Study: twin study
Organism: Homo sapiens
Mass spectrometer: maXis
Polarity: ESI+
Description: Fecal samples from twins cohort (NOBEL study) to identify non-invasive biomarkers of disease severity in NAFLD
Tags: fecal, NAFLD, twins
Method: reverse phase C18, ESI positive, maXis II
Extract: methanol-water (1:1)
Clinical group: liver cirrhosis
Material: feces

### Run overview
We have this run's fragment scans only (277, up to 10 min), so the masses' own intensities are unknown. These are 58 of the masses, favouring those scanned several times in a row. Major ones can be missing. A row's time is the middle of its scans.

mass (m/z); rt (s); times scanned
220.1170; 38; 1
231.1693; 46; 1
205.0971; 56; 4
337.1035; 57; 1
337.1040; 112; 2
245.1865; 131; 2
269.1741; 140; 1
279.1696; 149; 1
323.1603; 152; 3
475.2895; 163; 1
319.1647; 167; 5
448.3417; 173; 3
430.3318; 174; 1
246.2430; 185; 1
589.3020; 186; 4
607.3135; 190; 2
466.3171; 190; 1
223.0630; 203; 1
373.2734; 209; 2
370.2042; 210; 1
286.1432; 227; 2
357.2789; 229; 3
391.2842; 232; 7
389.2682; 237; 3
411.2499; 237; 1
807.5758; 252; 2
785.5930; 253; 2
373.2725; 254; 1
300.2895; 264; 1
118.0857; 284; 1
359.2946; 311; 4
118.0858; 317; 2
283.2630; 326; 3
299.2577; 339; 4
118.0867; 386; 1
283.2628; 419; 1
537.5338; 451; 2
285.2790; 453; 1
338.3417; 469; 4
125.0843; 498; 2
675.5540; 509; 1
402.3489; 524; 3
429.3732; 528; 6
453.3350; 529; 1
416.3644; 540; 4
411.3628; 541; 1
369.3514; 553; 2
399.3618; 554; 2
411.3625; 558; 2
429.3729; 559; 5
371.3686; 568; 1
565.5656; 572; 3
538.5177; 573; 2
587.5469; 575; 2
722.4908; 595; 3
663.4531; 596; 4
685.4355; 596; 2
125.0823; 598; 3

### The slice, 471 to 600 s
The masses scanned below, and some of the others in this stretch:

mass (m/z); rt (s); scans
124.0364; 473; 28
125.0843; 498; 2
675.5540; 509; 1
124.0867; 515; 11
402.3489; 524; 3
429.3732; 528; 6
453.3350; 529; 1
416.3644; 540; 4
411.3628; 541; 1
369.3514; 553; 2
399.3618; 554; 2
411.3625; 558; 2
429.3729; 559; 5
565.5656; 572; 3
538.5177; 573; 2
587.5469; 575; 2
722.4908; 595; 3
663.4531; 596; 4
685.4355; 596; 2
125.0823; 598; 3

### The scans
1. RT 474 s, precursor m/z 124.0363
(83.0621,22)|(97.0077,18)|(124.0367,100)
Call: Ion formula probably C4H7NNaO2+. A better scan would help confirm this.

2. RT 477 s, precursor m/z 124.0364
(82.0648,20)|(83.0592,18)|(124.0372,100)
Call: Ion formula probably C4H7NNaO2+. A better scan would help confirm this.

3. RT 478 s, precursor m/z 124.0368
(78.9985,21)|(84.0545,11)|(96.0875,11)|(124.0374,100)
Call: Ion formula probably C4H7NNaO2+. A better scan would help confirm this.

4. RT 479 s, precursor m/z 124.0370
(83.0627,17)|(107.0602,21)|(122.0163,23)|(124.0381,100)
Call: Ion formula probably C4H7NNaO2+. A better scan would help confirm this.

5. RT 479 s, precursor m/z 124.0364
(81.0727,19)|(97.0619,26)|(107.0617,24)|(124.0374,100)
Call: Ion formula probably C4H7NNaO2+. A better scan would help confirm this.

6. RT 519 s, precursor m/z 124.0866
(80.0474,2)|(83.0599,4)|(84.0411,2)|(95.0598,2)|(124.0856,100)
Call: Composition C6H10N3+; not identified further.
Fragment ions:
  124.0856 = precursor
  95.0598 = C5H7N2+ (CH3N lost)
  83.0599 = C4H7N2+ (C2H3N lost)

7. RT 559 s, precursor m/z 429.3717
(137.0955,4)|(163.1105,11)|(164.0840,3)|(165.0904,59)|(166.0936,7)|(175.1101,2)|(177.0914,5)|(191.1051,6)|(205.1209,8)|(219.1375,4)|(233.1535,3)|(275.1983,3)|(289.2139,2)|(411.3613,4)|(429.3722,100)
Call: Composition C29H49O2+; not identified further.
Fragment ions:
  429.3722 = precursor
  411.3613 = C29H47O+ (H2O lost)
  289.2139 = C19H29O2+
  275.1983 = C18H27O2+
  233.1535 = C15H21O2+
  219.1375 = C14H19O2+
  205.1209 = C13H17O2+
  191.1051 = C12H15O2+
  177.0914 = C11H13O2+
  175.1101 = C12H15O+
  165.0904 = C10H13O2+
  163.1105 = C11H15O+
  137.0955 = C9H13O+

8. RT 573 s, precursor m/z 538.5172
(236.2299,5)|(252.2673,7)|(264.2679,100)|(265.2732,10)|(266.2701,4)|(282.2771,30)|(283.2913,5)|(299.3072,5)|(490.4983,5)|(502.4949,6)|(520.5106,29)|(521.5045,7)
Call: Lipid: Cer 18:1;O2/16:0 (C34H67NO3, [M+H]+).
Fragment ions:
  502.4949 = C34H64NO+ (2 H2O lost)
  490.4983 = C33H64NO+ (CH4O2 lost)
  282.2771 = C18H36NO+
  264.2679 = C18H34N+
  252.2673 = C17H34N+

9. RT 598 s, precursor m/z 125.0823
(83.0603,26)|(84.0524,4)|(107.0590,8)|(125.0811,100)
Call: C5H9N4+; most likely C5H8N4 as [M+H]+. No structure assigned.
Fragment ions:
  125.0811 = precursor
  83.0603 = C4H7N2+ (CH2N2 lost)
Ranked candidates for C5H8N4 [M+H]+:
  5,6-dimethyl-1,2,4-triazin-3-amine, Cc1nnc(N)nc1C, p=5%
  5-ethyl-1,5-dihydro-1,2,4-triazole-4-carbonitrile, CCC1NN=CN1C#N, p=4%
  2-methylimidazole-1-carboximidamide, Cc1nccn1C(=N)N, p=4%
  other, p=87%

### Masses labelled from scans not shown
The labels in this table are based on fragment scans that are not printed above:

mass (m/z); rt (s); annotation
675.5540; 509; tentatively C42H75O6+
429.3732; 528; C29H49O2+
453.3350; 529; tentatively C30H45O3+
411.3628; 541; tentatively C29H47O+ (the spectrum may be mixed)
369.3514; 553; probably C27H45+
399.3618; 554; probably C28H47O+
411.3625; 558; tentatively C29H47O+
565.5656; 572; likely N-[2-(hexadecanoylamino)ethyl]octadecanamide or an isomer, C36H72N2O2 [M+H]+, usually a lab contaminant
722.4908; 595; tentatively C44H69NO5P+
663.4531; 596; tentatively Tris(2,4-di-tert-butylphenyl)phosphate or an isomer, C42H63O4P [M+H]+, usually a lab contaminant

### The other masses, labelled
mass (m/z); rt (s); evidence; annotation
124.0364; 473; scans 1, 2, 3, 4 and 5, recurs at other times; tentatively C4H7NNaO2+ (perhaps background, or a peak's tail)
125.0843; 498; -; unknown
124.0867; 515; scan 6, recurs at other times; C6H10N3+ (perhaps background, or a peak's tail)
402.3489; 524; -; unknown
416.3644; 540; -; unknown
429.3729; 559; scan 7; C29H49O2+
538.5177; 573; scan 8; Cer 18:1;O2/16:0, C34H67NO3 [M+H]+
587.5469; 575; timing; probably [M+Na]+ of the molecule that gives 565.5656 (likely N-[2-(hexadecanoylamino)ethyl]octadecanamide or an isomer), usually a lab contaminant
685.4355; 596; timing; probably [M+Na]+ of the molecule that gives 663.4531 (tentatively Tris(2,4-di-tert-butylphenyl)phosphate or an isomer), usually a lab contaminant
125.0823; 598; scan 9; probably C5H8N4 [M+H]+

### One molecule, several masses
- At 572 s, 2 masses probably come from one molecule, likely N-[2-(hexadecanoylamino)ethyl]octadecanamide or an isomer (C36H72N2O2), usually a lab contaminant: 565.5656 [M+H]+ and 587.5469 [M+Na]+.
- At 596 s, 2 masses probably come from one molecule, tentatively Tris(2,4-di-tert-butylphenyl)phosphate or an isomer (C42H63O4P), usually a lab contaminant: 663.4531 [M+H]+ and 685.4355 [M+Na]+.